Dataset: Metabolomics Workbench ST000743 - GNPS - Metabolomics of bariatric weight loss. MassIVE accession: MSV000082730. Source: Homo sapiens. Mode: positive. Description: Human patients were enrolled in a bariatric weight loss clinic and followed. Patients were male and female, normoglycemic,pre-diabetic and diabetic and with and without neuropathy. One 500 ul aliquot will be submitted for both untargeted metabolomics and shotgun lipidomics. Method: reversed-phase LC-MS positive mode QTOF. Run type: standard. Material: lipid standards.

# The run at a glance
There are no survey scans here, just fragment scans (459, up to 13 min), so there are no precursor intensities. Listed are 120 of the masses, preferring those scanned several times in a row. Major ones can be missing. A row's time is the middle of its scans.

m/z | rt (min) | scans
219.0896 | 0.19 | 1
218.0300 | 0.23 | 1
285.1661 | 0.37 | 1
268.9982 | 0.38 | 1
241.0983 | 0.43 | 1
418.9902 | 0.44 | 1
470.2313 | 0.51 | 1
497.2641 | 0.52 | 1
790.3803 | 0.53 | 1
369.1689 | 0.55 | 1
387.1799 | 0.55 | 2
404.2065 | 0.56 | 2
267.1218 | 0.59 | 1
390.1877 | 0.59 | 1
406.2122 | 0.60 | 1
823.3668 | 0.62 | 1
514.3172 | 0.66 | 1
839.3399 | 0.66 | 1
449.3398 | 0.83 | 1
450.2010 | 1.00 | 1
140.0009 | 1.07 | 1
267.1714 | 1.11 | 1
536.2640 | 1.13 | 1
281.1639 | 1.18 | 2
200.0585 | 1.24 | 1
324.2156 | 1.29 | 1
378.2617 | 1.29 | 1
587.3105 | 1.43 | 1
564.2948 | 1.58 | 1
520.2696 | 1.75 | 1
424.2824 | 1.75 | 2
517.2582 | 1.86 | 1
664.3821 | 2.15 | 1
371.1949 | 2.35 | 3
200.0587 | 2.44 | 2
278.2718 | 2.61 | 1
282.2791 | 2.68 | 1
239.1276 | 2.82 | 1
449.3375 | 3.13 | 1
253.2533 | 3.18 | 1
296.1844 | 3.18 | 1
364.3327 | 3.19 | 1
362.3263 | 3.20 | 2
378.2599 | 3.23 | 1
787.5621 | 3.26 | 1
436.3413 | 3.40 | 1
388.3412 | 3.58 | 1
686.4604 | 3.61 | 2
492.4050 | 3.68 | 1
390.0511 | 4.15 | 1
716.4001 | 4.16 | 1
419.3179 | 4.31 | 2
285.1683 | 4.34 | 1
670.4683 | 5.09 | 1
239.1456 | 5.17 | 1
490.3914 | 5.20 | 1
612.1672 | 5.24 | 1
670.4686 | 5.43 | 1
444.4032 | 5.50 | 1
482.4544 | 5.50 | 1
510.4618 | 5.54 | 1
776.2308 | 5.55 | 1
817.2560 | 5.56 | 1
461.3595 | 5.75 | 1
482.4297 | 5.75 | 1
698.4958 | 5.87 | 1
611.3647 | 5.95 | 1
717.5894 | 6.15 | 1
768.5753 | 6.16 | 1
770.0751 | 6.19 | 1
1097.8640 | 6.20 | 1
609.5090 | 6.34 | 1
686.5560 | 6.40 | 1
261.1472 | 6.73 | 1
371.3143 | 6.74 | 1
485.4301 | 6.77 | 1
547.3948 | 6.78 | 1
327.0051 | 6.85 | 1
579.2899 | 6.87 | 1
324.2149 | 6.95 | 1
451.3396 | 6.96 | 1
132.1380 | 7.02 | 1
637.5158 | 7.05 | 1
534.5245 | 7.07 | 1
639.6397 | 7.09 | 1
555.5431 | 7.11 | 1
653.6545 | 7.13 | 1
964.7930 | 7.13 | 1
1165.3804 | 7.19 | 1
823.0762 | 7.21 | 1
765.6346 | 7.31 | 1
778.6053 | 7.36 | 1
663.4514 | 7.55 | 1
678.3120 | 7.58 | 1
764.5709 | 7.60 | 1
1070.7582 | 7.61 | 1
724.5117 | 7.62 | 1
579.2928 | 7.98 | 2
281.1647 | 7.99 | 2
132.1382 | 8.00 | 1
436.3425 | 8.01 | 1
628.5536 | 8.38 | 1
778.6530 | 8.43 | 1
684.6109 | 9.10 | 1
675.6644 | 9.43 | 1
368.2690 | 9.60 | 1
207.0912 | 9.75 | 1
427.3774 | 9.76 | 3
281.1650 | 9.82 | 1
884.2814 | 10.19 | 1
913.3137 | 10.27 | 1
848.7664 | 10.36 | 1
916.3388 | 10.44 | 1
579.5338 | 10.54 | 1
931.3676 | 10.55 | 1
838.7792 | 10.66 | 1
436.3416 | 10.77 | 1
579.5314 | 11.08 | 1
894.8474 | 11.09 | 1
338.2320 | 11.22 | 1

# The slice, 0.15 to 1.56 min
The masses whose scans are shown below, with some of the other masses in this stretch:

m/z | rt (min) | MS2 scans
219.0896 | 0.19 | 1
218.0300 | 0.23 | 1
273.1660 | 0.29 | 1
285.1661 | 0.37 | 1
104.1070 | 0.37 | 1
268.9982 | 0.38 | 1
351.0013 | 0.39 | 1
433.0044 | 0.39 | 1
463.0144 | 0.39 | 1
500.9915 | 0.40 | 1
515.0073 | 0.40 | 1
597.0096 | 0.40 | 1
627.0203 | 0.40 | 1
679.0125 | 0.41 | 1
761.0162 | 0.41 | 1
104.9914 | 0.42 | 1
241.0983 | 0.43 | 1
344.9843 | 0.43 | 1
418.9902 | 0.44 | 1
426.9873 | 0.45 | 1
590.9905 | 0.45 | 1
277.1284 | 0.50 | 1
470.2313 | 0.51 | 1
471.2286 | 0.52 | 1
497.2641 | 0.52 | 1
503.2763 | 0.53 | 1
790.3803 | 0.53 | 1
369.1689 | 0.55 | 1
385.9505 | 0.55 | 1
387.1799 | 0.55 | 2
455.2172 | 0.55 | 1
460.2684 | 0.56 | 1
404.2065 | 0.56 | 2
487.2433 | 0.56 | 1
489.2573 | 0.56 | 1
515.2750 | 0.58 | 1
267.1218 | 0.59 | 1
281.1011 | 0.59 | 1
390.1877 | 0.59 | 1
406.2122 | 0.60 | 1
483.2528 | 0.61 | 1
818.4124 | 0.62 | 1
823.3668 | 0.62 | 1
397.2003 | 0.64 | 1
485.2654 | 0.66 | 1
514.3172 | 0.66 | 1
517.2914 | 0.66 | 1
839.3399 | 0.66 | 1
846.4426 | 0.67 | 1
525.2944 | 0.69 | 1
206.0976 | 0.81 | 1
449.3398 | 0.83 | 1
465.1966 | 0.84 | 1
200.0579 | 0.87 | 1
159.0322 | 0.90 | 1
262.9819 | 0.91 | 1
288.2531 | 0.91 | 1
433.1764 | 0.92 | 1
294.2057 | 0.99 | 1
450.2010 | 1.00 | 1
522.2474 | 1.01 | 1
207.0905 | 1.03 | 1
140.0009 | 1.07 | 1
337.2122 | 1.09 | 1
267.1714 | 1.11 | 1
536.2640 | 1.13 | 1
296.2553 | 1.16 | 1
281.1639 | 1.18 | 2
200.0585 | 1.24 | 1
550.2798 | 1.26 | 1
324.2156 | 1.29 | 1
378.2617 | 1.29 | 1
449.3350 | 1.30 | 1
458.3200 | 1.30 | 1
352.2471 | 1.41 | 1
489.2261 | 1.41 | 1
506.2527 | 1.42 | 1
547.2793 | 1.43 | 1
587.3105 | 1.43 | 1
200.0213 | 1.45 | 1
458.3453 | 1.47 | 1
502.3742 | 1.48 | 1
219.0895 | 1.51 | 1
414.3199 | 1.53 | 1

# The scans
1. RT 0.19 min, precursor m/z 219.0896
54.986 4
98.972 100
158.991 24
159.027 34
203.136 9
Likely metal adduct ion.

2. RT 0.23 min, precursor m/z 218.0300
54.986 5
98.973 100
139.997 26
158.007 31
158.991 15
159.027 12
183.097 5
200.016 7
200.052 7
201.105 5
Reads as calcium adduct ion (CaC6H12NO5+).

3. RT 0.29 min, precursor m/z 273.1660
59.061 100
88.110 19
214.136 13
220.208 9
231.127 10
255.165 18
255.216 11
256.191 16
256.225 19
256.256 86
Fragments with one fitting formula: 59.061 C2H7N2+. No formula scored well. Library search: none.

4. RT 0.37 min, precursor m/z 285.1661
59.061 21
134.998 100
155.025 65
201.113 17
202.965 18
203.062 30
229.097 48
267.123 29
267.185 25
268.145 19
Reads as calcium adduct ion (CaC13H29N2S+).

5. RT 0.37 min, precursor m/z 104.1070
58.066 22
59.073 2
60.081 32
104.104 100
Losses from the precursor: C2H6O to 58.066. Fragments with one fitting formula: 60.081 C3H10N+, 58.066 C3H8N+. Candidate ion formulas, none certain: C5H14NO+, score 0.48. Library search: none.

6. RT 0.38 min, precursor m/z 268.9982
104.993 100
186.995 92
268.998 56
Reads as salt cluster ion (C6H9O6Na4+).

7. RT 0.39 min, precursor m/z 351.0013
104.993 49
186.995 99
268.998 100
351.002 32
Reads as salt cluster ion (C8H12O8Na5+).

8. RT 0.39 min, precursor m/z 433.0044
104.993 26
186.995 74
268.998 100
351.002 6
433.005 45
Reads as salt cluster ion (C10H15O10Na6+).

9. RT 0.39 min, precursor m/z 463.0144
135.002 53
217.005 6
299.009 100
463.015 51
Candidate ion formulas, none certain: C11H17N2O14P2+, score 0.32. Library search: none.

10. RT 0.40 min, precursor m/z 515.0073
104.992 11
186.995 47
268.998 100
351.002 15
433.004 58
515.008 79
Reads as salt cluster ion (C12H18O12Na7+).

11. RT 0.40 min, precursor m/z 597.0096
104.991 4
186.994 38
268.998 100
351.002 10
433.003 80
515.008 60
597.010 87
Reads as salt cluster ion (C14H21O14Na8+).

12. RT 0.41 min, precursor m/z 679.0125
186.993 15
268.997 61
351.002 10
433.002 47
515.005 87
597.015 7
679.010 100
Reads as salt cluster ion (C16H24O16Na9+).

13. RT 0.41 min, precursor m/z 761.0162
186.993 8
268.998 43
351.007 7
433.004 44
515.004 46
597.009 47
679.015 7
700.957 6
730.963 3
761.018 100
Reads as salt cluster ion (C18H27O18Na10+).

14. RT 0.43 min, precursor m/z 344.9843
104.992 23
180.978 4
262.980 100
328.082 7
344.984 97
Candidate ion formulas, none certain: C11H9N2O7S2+, score 0.27. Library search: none.

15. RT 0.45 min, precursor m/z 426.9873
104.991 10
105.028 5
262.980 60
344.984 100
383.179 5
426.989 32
Likely inorganic or metal-containing ion.

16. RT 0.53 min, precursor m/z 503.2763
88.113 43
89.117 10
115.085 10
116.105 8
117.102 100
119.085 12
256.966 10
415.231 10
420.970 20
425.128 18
Fragments with one fitting formula: 117.102 C5H13N2O+, 88.113 C5H14N+. No formula scored well. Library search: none.

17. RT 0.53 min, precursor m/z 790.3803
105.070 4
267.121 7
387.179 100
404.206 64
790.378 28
Ion C44H56NO12+, likely [2M+NH4]+ of C22H26O6; structure open. This ion alone may not settle the call.
Annotated peaks: 105.070 = C8H9+ | 267.121 = C14H19O5+ | 387.179 = C22H27O6+ | 404.206 = C22H30NO6+ | 790.378 = precursor

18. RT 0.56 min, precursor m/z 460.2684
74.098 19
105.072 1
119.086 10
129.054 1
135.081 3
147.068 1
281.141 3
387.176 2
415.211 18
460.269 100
Losses from the precursor: C2H7N to 415.211. Fragments with one fitting formula: 119.086 C9H11+. No formula scored well. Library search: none.

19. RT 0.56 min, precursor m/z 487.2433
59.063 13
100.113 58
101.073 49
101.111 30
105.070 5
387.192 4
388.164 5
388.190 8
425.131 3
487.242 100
Fragments with one fitting formula: 105.070 C8H9+, 100.113 C6H14N+. No formula scored well. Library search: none.

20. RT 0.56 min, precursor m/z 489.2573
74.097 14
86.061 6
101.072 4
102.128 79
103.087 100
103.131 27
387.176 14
Fragments with one fitting formula: 103.087 C4H11N2O+, 102.128 C6H16N+, 74.097 C4H12N+. No formula scored well. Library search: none.

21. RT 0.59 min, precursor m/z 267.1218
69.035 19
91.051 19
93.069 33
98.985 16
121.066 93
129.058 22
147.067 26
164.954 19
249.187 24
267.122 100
The ion is C14H19O5+. A better scan would help confirm this.

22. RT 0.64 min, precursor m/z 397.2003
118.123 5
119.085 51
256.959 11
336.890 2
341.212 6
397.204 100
Tentative composition C24H29O5+.
Annotated peaks: 119.085 = C9H11+ | 341.212 = C22H29O3+ | 397.204 = precursor

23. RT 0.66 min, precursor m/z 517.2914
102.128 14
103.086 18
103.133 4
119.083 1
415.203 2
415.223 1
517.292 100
Fragments with one fitting formula: 103.086 C4H11N2O+, 102.128 C6H16N+. Candidate ion formulas, none certain: C28H41N2O7+, score 0.10. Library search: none.

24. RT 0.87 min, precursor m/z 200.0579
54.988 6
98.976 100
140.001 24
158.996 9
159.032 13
Reads as calcium adduct ion (CaC7H14NO3+).

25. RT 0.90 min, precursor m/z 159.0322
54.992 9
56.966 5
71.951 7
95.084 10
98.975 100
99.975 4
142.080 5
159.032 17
Likely inorganic or metal-containing ion.

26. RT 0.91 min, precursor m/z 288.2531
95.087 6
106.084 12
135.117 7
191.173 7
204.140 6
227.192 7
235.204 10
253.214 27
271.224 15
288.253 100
The ion is C16H34NO3+.
Annotated peaks: 95.087 = C7H11+ | 135.117 = C10H15+ | 235.204 = C16H27O+ | 253.214 = C16H29O2+ | 271.224 = C16H31O3+ | 288.253 = precursor

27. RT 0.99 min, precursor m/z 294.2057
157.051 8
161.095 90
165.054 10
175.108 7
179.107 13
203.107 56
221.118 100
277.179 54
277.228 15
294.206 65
The ion is C17H28NO3+.
Annotated peaks: 161.095 = C11H13O+ | 165.054 = C9H9O3+ | 179.107 = C11H15O2+ | 221.118 = C13H17O3+ | 277.179 = C17H25O3+ | 294.206 = precursor

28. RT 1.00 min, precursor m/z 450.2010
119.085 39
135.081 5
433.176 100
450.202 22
Losses from the precursor: NH3 to 433.176. Candidate ion formulas, none certain: C25H28N3O5+, score 0.69; C23H29N3NaO5+, score 0.09. Under C25H28N3O5+: assigned ions: 433.176 C25H25N2O5+, 135.081 C9H11O+, 119.085 C9H11+. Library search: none.

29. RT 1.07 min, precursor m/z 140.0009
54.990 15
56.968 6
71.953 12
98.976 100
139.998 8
Likely inorganic or metal-containing ion.

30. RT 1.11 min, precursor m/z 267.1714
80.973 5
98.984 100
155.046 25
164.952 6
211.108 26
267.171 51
[M+H]+ of C12H27O4P: Tributyl phosphate, CCCCOP(=O)(OCCCC)OCCCC. Class: Organic phosphoric acids and derivatives.
Possible structures for C12H27O4P [M+H]+ (probability): Tributyl phosphate, CCCCOP(=O)(OCCCC)OCCCC 0.92 | other 0.08
Annotated peaks: 80.973 = H2O3P+ | 98.984 = H4O4P+ | 155.046 = C4H12O4P+ | 211.108 = C8H20O4P+ | 267.171 = precursor

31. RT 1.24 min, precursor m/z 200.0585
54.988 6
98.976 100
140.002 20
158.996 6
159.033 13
Reads as calcium adduct ion (CaC7H14NO3+).

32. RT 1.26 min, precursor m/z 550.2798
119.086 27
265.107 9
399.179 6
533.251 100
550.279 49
Tentative composition C32H40NO7+.
Annotated peaks: 119.086 = C9H11+ | 265.107 = C14H17O5+ | 399.179 = C23H27O6+ | 533.251 = C32H37O7+ | 550.279 = precursor

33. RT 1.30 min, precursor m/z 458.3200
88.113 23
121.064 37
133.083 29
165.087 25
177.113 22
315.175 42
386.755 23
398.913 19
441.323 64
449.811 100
Fragments with one fitting formula: 88.113 C5H14N+. No formula scored well. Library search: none.

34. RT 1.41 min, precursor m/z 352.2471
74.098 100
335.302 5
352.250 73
The ion is C20H34NO4+. A better scan would help confirm this.

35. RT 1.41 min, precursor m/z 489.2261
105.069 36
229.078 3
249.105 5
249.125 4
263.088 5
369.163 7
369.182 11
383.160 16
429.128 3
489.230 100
Candidate ion formulas, none certain: C23H38O9P+, score 0.11. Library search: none.

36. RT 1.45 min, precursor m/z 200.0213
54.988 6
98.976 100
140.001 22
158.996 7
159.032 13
Reads as calcium adduct ion (CaC6H10NO4+).

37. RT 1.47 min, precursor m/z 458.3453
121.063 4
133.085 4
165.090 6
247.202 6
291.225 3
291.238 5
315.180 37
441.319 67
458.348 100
Ion C25H48NO6+, likely [M+NH4]+ of C25H44O6; structure open. Class: Benzene and substituted derivatives.
Possible structures for C25H44O6 [M+NH4]+ (probability): CCCCCCC(C)(C)c1ccc(OCCOCCOCCOCCOCCO)cc1 0.50 | CCCCCCCCCc1ccc(OCCOCCOCCOCCOCCO)cc1 0.06 | CCC(C)CCC(CC)c1ccc(OCCOCCOCCOCCOCCO)cc1 0.04 | CCCCCC(C)(CC)c1ccc(OCCOCCOCCOCCOCCO)cc1 0.04 | other 0.36
Annotated peaks: 121.063 = C8H9O+ | 165.090 = C10H13O2+ | 315.180 = C16H27O6+ | 441.319 = C25H45O6+ | 458.348 = precursor

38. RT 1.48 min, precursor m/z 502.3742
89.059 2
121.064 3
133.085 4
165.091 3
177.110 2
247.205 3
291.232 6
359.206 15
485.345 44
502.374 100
Ion C27H52NO7+, likely [M+NH4]+ of C27H48O7; structure open. Class: Benzene and substituted derivatives.
Possible structures for C27H48O7 [M+NH4]+ (probability): CCCCCCC(C)(C)c1ccc(OCCOCCOCCOCCOCCOCCO)cc1 0.13 | CCCCCCCCCc1ccc(OCCOCCOCCOCCOCCOCCO)cc1 0.12 | other 0.75
Annotated peaks: 121.064 = C8H9O+ | 165.091 = C10H13O2+ | 247.205 = C17H27O+ | 359.206 = C18H31O7+ | 485.345 = C27H49O7+ | 502.374 = precursor

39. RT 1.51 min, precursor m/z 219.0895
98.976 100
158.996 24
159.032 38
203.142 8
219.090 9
Likely metal adduct ion.

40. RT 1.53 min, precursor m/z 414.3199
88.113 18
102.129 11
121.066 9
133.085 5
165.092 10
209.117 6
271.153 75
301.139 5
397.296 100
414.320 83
[M+NH4]+ of C23H40O5; a weak lead is CCCCCCC(C)(C)c1ccc(OCCOCCOCCOCCO)cc1 or something close to it.
Possible structures for C23H40O5 [M+NH4]+ (probability): CCCCCCC(C)(C)c1ccc(OCCOCCOCCOCCO)cc1 0.31 | nonoxynol 4, CCCCCCCCCc1ccc(OCCOCCOCCOCCO)cc1 0.18 | CC(C)CCCCCCc1ccc(OCCOCCOCCOCCO)cc1 0.05 | CCCCCC(C)(CC)c1ccc(OCCOCCOCCOCCO)cc1 0.03 | other 0.43
Annotated peaks: 121.066 = C8H9O+ | 209.117 = C12H17O3+ | 271.153 = C14H23O5+ | 397.296 = C23H41O5+ | 414.320 = precursor

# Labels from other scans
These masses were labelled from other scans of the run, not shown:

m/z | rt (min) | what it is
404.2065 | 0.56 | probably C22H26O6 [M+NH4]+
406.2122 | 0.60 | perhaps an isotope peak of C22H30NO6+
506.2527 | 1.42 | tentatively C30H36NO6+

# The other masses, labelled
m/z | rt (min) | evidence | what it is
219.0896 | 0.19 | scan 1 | probably a metal adduct ion
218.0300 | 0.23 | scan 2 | probably a calcium adduct ion
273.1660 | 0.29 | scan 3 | no label
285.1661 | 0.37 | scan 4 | probably a calcium adduct ion
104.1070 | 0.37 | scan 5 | no label
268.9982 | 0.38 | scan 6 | probably a salt cluster ion
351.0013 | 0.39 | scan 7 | probably a salt cluster ion
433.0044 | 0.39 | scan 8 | probably a salt cluster ion
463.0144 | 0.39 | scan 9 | no label
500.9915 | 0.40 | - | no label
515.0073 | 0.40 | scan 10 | probably a salt cluster ion
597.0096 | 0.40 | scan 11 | probably a salt cluster ion
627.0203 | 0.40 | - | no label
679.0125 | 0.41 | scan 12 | probably a salt cluster ion
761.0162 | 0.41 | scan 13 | probably a salt cluster ion
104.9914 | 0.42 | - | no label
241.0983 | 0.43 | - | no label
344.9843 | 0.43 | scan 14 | no label
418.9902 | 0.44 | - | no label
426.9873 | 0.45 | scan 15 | probably an inorganic or metal-containing ion
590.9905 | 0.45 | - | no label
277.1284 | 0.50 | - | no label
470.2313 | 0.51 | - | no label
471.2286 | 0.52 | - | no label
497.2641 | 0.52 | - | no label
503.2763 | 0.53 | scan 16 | no label
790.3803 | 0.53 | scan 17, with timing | probably [2M+NH4]+ of the molecule that gives 404.2065 (C22H26O6)
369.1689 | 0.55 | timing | probably [M+H-H2O]+ of the molecule that gives 404.2065 (C22H26O6)
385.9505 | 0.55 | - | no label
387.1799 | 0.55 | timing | probably [M+H]+ of the molecule that gives 404.2065 (C22H26O6)
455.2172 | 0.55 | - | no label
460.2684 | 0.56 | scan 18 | no label
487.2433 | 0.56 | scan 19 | no label
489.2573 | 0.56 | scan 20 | no label
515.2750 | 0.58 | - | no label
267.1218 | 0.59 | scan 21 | probably C14H19O5+
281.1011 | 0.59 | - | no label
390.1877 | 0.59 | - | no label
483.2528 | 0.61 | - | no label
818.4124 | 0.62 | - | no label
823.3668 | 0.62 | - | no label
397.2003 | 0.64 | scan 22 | tentatively C24H29O5+
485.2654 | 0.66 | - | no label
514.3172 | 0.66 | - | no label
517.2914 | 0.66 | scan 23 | no label
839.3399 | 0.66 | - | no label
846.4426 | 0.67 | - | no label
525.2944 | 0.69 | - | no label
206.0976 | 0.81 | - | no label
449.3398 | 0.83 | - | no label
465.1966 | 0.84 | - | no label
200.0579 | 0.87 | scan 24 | probably a calcium adduct ion
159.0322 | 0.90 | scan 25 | probably an inorganic or metal-containing ion
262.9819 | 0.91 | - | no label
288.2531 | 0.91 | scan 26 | C16H34NO3+
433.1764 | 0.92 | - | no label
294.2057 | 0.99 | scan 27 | C17H28NO3+
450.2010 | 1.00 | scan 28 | no label
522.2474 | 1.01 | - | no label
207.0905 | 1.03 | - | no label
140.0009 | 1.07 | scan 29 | probably an inorganic or metal-containing ion
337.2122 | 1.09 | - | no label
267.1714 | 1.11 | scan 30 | Tributyl phosphate, C12H27O4P [M+H]+, usually a lab contaminant
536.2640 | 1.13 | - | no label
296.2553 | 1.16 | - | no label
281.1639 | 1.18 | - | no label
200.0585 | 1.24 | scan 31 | probably a calcium adduct ion
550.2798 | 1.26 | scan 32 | tentatively C32H40NO7+
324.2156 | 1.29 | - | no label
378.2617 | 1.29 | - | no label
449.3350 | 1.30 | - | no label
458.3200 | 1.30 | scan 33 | no label
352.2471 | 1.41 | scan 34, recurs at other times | probably C20H34NO4+ (perhaps background, or a peak's tail)
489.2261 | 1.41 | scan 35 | no label
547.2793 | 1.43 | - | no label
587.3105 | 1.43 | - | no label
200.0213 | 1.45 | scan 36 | probably a calcium adduct ion
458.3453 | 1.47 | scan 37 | probably C25H44O6 [M+NH4]+
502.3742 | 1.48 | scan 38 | probably C27H48O7 [M+NH4]+
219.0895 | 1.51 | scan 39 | probably a metal adduct ion
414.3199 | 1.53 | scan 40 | tentatively CCCCCCC(C)(C)c1ccc(OCCOCCOCCOCCO)cc1 or an isomer, C23H40O5 [M+NH4]+, usually a lab contaminant

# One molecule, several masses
- At 0.56 min, 4 masses probably come from one molecule, C22H26O6: 404.2065 [M+NH4]+, 387.1799 [M+H]+, 369.1689 [M+H-H2O]+ and 790.3803 [2M+NH4]+.